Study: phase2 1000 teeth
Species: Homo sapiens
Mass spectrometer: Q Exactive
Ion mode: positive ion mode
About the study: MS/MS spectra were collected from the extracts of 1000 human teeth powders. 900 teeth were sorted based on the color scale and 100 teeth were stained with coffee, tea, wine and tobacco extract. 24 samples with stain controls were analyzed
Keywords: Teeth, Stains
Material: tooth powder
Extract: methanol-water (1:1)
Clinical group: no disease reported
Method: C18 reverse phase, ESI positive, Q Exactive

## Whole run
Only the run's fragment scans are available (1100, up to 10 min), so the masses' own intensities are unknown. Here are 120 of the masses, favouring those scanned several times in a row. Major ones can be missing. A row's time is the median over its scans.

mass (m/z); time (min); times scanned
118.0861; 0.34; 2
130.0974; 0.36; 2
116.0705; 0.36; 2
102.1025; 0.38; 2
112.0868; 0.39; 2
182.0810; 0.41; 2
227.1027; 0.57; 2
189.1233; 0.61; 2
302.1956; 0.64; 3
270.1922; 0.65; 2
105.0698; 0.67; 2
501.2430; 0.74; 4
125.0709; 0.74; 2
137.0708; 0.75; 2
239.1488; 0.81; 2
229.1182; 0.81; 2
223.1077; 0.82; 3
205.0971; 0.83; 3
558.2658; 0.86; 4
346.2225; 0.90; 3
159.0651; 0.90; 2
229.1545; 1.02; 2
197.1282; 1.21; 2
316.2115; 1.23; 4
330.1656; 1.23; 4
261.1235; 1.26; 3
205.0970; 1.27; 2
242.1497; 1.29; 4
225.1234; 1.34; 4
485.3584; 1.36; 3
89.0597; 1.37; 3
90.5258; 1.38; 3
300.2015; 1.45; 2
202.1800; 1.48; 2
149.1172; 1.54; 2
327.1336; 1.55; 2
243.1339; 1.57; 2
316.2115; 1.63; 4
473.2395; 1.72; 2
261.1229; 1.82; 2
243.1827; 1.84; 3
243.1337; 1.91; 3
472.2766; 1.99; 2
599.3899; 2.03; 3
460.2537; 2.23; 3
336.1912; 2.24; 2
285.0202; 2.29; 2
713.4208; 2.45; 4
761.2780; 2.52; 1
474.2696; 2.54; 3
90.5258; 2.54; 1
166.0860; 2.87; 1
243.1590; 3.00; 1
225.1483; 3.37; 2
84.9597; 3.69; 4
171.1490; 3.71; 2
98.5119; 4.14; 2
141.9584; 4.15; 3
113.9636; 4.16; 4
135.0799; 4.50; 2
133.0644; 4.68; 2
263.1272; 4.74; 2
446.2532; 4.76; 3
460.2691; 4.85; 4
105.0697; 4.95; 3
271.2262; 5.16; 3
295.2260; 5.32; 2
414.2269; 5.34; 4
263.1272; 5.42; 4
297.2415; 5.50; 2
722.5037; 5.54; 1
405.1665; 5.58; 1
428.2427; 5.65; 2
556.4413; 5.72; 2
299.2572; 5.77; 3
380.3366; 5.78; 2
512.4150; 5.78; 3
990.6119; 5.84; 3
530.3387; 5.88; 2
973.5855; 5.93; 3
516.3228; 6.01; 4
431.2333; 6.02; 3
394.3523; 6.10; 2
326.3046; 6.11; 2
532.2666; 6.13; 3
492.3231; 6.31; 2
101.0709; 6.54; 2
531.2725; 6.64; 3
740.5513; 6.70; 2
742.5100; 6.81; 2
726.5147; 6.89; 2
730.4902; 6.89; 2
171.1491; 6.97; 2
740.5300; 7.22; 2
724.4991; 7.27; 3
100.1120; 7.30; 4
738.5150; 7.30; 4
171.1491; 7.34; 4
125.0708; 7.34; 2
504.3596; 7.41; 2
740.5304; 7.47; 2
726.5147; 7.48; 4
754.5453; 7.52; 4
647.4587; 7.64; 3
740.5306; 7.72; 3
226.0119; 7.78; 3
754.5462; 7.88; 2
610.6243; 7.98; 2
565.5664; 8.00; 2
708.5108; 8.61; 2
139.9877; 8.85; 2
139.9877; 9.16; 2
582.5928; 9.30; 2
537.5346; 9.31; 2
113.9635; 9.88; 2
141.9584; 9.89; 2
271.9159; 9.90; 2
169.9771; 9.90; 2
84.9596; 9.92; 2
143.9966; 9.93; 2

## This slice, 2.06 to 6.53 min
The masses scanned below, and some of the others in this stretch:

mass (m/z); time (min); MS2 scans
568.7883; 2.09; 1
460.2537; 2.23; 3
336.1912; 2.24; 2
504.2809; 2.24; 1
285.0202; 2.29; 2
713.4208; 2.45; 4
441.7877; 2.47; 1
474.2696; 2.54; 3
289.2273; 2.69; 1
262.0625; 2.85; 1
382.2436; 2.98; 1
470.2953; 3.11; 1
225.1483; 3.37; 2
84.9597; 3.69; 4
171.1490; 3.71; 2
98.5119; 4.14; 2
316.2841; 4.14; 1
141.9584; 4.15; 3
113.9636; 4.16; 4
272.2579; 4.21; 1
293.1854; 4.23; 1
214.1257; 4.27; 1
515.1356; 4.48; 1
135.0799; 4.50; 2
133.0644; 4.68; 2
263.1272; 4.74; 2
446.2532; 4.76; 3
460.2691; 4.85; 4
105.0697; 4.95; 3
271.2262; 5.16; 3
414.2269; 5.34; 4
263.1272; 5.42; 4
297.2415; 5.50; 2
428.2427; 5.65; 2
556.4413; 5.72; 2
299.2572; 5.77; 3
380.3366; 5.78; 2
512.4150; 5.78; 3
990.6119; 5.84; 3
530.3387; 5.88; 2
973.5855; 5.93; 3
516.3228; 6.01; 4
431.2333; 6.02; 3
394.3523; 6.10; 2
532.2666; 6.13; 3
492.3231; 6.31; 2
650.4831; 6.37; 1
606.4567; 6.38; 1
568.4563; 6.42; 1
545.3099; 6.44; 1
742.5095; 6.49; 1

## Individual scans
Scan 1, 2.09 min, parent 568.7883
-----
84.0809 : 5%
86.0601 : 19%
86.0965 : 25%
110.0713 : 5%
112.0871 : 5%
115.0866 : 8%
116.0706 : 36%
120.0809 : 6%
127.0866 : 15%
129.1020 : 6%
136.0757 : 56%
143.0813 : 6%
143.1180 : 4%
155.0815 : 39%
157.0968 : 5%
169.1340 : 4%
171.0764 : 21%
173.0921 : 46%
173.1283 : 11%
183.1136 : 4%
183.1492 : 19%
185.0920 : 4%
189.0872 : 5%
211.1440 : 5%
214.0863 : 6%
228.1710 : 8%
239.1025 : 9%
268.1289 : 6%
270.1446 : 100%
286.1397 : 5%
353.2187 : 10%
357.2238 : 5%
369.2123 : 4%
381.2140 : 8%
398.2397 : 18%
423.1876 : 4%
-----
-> Low-mass fragments fit 173.0921 C7H13N2O3+, 171.0764 C7H11N2O3+, 155.0815 C7H11N2O2+, 143.0813 C6H11N2O2+, 136.0757 C8H10NO+, 127.0866 C6H11N2O+, 120.0809 C8H10N+, 116.0706 C5H10NO2+, 115.0866 C5H11N2O+, 110.0713 C5H8N3+, 86.0965 C5H12N+, 86.0601 C4H8NO+. Often a marker: 136.0757 (tyrosine immonium), 86.0965 (leucine or isoleucine immonium); isomers are possible.

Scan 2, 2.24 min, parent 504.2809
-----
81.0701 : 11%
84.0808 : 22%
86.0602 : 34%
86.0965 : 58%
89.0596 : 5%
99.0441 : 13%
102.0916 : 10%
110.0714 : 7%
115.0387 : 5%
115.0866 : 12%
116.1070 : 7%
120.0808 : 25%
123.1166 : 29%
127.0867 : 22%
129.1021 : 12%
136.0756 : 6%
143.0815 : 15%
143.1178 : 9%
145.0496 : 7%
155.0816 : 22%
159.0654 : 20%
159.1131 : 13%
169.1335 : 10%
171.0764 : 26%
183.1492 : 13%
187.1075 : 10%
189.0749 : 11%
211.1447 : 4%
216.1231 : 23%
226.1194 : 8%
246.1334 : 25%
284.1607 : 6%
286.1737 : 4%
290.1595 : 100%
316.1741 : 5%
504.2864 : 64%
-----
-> Low-mass fragments fit 171.0764 C7H11N2O3+, 169.1335 C9H17N2O+, 159.1131 C7H15N2O2+, 155.0816 C7H11N2O2+, 145.0496 C6H9O4+, 143.1178 C7H15N2O+, 143.0815 C6H11N2O2+, 136.0756 C8H10NO+, 129.1021 C6H13N2O+, 127.0867 C6H11N2O+, 123.1166 C9H15+, 120.0808 C8H10N+, 116.1070 C6H14NO+, 115.0866 C5H11N2O+, 110.0714 C5H8N3+, 102.0916 C5H12NO+, 99.0441 C5H7O2+, 86.0965 C5H12N+, 86.0602 C4H8NO+, 84.0808 C5H10N+, 81.0701 C6H9+. Often a marker: 120.0808 (phenylalanine immonium), 86.0965 (leucine or isoleucine immonium), 84.0808 (lysine or pipecolate immonium); isomers are possible. Formula candidates: C25H38N5O6+, score 0.13.

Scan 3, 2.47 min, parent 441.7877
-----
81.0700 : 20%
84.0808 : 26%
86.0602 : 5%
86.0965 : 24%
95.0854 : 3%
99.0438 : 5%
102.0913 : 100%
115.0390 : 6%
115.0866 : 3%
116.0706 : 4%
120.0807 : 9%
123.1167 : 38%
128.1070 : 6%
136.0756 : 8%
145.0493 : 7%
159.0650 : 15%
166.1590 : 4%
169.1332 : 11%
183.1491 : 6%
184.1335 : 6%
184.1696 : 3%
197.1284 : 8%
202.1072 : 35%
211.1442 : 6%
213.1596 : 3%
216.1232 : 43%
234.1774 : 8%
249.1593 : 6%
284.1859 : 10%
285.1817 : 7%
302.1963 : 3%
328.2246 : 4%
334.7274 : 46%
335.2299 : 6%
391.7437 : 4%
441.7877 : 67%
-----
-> Low-mass fragments fit 136.0756 C8H10NO+, 128.1070 C7H14NO+, 123.1167 C9H15+, 120.0807 C8H10N+, 115.0390 C5H7O3+, 102.0913 C5H12NO+, 86.0965 C5H12N+, 84.0808 C5H10N+, 81.0700 C6H9+. Often a marker: 86.0965 (leucine or isoleucine immonium), 84.0808 (lysine or pipecolate immonium); isomers are possible.

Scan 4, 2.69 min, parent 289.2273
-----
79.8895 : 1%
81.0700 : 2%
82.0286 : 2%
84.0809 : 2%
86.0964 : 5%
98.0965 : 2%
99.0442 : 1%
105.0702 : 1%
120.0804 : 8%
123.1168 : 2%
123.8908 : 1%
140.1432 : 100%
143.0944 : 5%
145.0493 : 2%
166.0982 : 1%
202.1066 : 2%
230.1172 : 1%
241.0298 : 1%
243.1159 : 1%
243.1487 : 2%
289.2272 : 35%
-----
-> [M+H]+ of C18H28N2O: Bupivacaine, CCCCN1CCCCC1C(=O)Nc1c(C)cccc1C. Confidence 0.95. Likely class: Carboxylic acids and derivatives.
Peak formulas, by exact mass:
289.2272 precursor
140.1432 C9H18N+
120.0804 C8H10N+
86.0964 C5H12N+
Chance of each structure for C18H28N2O [M+H]+:
95% Bupivacaine, CCCCN1CCCCC1C(=O)Nc1c(C)cccc1C
5% none of these

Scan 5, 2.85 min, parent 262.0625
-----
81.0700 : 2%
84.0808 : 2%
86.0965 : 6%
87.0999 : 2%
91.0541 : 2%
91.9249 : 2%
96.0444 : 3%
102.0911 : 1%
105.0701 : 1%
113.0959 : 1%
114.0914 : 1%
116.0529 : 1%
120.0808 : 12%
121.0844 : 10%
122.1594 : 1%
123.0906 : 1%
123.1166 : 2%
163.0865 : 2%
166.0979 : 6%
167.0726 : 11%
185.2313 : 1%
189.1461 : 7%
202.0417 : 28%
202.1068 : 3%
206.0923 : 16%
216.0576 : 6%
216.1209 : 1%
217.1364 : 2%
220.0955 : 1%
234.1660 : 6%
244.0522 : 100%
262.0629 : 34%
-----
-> [M+H]+ of C14H12ClNO2, probably 3-(4-chlorophenyl)-3-pyridin-2-ylpropanoic acid, O=C(O)CC(c1ccc(Cl)cc1)c1ccccn1. Confidence 0.75. Likely class: Phenylpropanoic acids.
Peak formulas, by exact mass:
262.0629 precursor
244.0522 C14H11ClNO+ loss of H2O
216.0576 C13H11ClN+ loss of CH2O2
202.0417 C12H9ClN+ loss of C2H4O2
167.0726 C12H9N+•
120.0808 C8H10N+
Chance of each structure for C14H12ClNO2 [M+H]+:
75% 3-(4-chlorophenyl)-3-pyridin-2-ylpropanoic acid, O=C(O)CC(c1ccc(Cl)cc1)c1ccccn1
25% none of these

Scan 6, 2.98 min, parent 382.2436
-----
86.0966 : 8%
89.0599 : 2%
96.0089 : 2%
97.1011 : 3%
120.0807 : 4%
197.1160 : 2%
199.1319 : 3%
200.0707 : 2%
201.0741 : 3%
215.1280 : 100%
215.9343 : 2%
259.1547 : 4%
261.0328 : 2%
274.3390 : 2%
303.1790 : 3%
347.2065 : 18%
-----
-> Likely formula C17H32O8 ([M+NH4]+, ion C17H36NO8+). Some main peaks are unassigned, so the spectrum may be mixed.

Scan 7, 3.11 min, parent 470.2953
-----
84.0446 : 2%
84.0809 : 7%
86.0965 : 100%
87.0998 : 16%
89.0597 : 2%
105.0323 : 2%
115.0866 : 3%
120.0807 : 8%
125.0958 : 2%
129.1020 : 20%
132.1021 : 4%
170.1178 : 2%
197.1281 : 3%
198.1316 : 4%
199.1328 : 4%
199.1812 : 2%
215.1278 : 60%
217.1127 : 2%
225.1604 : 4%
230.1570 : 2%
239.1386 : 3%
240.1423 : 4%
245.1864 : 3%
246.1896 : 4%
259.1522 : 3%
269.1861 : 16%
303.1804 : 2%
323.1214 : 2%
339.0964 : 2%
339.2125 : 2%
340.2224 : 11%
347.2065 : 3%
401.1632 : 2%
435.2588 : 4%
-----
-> Composition C21H44NO10+; not identified further. This scan alone may not settle the call. Confidence 0.96.
Peak formulas, by exact mass:
215.1278 C11H19O4+
199.1328 C11H19O3+

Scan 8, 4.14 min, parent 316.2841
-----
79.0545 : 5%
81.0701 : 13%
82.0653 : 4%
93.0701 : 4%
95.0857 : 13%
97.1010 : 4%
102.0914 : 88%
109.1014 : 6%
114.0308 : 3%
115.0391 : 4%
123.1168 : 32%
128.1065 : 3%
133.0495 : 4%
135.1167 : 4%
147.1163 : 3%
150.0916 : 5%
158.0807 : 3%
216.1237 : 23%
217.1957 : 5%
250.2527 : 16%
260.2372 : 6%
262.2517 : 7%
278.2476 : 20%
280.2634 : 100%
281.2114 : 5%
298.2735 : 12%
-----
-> Composition C18H38NO3+; not identified further. Confidence 0.99.
Peak formulas, by exact mass:
298.2735 C18H36NO2+ loss of H2O
280.2634 C18H34NO+ loss of 2 H2O
262.2517 C18H32N+ loss of 3 H2O
250.2527 C17H32N+
217.1957 C16H25+
135.1167 C10H15+
123.1168 C9H15+
109.1014 C8H13+
95.0857 C7H11+
93.0701 C7H9+
81.0701 C6H9+
79.0545 C6H7+

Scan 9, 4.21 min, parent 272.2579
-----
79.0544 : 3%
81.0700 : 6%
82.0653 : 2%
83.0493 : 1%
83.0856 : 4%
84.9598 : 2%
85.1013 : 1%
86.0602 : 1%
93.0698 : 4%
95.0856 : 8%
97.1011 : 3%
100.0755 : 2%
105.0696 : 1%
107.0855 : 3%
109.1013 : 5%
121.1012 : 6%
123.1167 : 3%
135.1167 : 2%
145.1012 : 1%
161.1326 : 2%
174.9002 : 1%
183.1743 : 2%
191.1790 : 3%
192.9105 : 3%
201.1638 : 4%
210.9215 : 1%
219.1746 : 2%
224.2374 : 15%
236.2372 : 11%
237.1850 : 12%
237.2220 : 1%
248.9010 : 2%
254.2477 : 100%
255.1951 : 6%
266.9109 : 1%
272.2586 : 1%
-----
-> Likely formula C16H33NO2 ([M+H]+, ion C16H34NO2+). Confidence 0.97.
Peak formulas, by exact mass:
272.2586 precursor
254.2477 C16H32NO+ loss of H2O
236.2372 C16H30N+ loss of 2 H2O
224.2374 C15H30N+ loss of CH4O2
121.1012 C9H13+
109.1013 C8H13+
95.0856 C7H11+
93.0698 C7H9+
81.0700 C6H9+

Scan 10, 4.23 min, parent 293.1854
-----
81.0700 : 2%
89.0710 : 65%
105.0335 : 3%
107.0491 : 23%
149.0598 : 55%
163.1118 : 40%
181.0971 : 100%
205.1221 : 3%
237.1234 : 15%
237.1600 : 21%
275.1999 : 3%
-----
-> Likely formula C16H24N2O3 ([M+H]+, ion C16H25N2O3+). Confidence 0.94. Likely class: Benzene and substituted derivatives.
Peak formulas, by exact mass:
237.1600 C13H21N2O2+ loss of C3H4O
237.1234 C12H17N2O3+ loss of C4H8
181.0971 C9H13N2O2+
163.1118 C11H15O+
149.0598 C9H9O2+
107.0491 C7H7O+
89.0710 C3H9N2O+
Chance of each structure for C16H24N2O3 [M+H]+:
19% CCC(=O)NNC(=O)CCc1ccc(O)c(C(C)(C)C)c1 (in silico)
81% none of these

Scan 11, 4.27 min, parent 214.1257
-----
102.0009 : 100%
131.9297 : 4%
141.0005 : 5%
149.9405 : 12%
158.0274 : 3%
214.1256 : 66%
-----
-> [M+H]+ of C11H19NOS: Octhilinone, CCCCCCCCn1sccc1=O. Confidence 0.97.
Peak formulas, by exact mass:
214.1256 precursor
102.0009 C3H4NOS+
Chance of each structure for C11H19NOS [M+H]+:
97% Octhilinone, CCCCCCCCn1sccc1=O
3% none of these

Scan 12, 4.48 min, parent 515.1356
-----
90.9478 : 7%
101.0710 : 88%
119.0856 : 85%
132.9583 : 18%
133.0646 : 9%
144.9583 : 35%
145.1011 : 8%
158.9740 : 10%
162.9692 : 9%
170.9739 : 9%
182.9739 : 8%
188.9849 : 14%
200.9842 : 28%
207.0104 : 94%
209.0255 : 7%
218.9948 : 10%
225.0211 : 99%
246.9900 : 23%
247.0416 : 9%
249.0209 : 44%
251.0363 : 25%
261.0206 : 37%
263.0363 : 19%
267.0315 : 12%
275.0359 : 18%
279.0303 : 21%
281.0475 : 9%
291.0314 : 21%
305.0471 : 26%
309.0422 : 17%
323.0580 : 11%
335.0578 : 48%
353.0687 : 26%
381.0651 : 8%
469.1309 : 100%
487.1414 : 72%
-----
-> Losses from the precursor: CO to 487.1414, CH2O2 to 469.1309. Low-mass fragments fit 145.1011 C11H13+, 119.0856 C9H11+, 101.0710 C4H9N2O+.

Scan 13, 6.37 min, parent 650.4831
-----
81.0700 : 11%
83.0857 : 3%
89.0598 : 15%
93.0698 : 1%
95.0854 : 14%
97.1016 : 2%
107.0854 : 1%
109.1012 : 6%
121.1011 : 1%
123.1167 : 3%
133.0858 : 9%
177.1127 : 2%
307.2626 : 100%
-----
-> Likely formula C34H64O10 ([M+NH4]+, ion C34H68NO10+). Confidence 0.94. Likely class: Fatty Acyls.
Peak formulas, by exact mass:
307.2626 C20H35O2+
109.1012 C8H13+
95.0854 C7H11+
81.0700 C6H9+
Chance of each structure for C34H64O10 [M+NH4]+:
19% CCCCCC=CCC=CCCCCCCCC(=O)OCCOCCOCCOCCOCCOCCOCCOCCO (in silico)
81% none of these

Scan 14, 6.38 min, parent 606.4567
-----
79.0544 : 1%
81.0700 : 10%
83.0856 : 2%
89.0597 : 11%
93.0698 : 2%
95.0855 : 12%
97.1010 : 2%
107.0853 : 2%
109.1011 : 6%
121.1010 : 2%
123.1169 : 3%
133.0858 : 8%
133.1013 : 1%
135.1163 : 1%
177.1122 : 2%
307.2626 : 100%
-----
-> Likely formula C32H60O9 ([M+NH4]+, ion C32H64NO9+). Confidence 0.90. Likely class: Fatty Acyls.
Peak formulas, by exact mass:
307.2626 C20H35O2+
109.1011 C8H13+
95.0855 C7H11+
81.0700 C6H9+
Chance of each structure for C32H60O9 [M+NH4]+:
18% CCCCCC=CCC=CCCCCCCCC(=O)OCCOCCOCCOCCOCCOCCOCCO (in silico)
82% none of these

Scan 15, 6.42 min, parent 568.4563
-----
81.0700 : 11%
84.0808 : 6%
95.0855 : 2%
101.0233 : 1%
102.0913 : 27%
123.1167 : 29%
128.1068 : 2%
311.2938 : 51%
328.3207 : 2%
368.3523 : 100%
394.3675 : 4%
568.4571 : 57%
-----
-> Composition C33H62NO6+; not identified further. Confidence 0.99. Likely class: Fatty Acyls.
Peak formulas, by exact mass:
568.4571 precursor
394.3675 C25H48NO2+
368.3523 C23H46NO2+
311.2938 C20H39O2+
123.1167 C9H15+
102.0913 C5H12NO+
84.0808 C5H10N+
81.0700 C6H9+

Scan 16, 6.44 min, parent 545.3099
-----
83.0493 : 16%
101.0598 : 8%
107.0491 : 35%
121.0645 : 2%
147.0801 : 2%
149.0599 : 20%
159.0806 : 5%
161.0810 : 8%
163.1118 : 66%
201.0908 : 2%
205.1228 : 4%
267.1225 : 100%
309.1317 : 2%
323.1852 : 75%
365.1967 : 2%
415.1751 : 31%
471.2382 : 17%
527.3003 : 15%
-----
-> Composition C31H45O8+; not identified further. Confidence 1.00. Likely class: Benzene and substituted derivatives.
Peak formulas, by exact mass:
527.3003 C31H43O7+ loss of H2O
471.2382 C27H35O7+ loss of C4H10O
415.1751 C23H27O7+
323.1852 C18H27O5+
267.1225 C14H19O5+
163.1118 C11H15O+
161.0810 C7H13O4+
159.0806 C11H11O+
149.0599 C9H9O2+
107.0491 C7H7O+
101.0598 C5H9O2+
83.0493 C5H7O+

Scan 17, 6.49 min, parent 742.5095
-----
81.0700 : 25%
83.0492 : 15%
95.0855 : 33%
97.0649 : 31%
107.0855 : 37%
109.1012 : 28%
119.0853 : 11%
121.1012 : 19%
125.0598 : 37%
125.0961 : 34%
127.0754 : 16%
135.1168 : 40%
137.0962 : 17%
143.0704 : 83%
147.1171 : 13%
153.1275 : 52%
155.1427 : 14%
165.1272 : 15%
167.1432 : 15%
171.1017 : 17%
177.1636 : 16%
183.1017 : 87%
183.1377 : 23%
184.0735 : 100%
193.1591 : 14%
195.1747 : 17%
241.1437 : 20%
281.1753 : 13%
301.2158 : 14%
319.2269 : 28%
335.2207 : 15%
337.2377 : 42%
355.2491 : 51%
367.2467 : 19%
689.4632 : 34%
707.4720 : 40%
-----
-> Losses from the precursor: H2O + NH3 to 707.4720. Low-mass fragments fit 171.1017 C9H15O3+, 167.1432 C11H19O+, 165.1272 C11H17O+, 153.1275 C10H17O+, 147.1171 C11H15+, 143.0704 C7H11O3+, 137.0962 C9H13O+, 135.1168 C10H15+, 127.0754 C7H11O2+, 125.0961 C8H13O+, 125.0598 C7H9O2+, 121.1012 C9H13+, 119.0853 C9H11+, 109.1012 C8H13+, 107.0855 C8H11+, 97.0649 C6H9O+, 95.0855 C7H11+, 83.0492 C5H7O+, 81.0700 C6H9+.

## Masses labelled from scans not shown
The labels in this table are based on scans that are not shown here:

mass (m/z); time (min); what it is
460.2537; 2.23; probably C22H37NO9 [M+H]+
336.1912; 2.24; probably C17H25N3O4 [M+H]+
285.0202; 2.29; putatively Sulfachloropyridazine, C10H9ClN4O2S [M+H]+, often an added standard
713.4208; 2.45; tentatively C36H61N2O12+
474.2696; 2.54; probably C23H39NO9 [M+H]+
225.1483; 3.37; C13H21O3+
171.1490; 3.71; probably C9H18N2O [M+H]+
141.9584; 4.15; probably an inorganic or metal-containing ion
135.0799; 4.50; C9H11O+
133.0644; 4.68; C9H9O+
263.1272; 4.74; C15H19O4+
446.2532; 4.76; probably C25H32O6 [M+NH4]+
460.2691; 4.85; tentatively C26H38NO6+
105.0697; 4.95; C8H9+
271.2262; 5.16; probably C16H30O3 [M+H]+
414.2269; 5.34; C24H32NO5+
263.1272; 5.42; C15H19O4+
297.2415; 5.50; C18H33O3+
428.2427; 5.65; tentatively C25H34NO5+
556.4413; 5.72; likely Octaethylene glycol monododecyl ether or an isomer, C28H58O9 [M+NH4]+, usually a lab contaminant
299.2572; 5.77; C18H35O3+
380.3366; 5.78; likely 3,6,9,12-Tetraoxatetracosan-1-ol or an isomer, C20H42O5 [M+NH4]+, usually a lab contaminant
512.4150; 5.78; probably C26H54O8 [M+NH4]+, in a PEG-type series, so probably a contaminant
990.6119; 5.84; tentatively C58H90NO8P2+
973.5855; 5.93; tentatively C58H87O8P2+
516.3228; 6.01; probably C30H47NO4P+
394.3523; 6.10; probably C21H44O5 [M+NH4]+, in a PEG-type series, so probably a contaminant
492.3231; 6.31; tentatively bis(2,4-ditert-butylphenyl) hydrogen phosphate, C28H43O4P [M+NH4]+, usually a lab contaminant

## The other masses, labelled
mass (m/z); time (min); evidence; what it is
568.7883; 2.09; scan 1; unknown
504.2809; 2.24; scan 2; unknown
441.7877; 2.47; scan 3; unknown
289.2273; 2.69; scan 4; Bupivacaine, C18H28N2O [M+H]+
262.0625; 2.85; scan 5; likely 3-(4-chlorophenyl)-3-pyridin-2-ylpropanoic acid, C14H12ClNO2 [M+H]+
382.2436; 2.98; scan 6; probably C17H32O8 [M+NH4]+ (the spectrum may be mixed)
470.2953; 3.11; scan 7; probably C21H44NO10+, in a PEG-type series, so probably a contaminant
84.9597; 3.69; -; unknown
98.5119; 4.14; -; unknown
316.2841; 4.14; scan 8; C18H38NO3+
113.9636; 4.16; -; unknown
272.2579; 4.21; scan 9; probably C16H33NO2 [M+H]+
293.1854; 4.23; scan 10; probably C16H24N2O3 [M+H]+
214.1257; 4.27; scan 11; Octhilinone, C11H19NOS [M+H]+, usually a lab contaminant
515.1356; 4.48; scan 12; unknown
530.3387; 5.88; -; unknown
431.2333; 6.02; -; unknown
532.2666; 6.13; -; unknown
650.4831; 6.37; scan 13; probably C34H64O10 [M+NH4]+
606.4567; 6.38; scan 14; probably C32H60O9 [M+NH4]+
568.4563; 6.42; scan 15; C33H62NO6+
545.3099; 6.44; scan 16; C31H45O8+
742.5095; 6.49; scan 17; unknown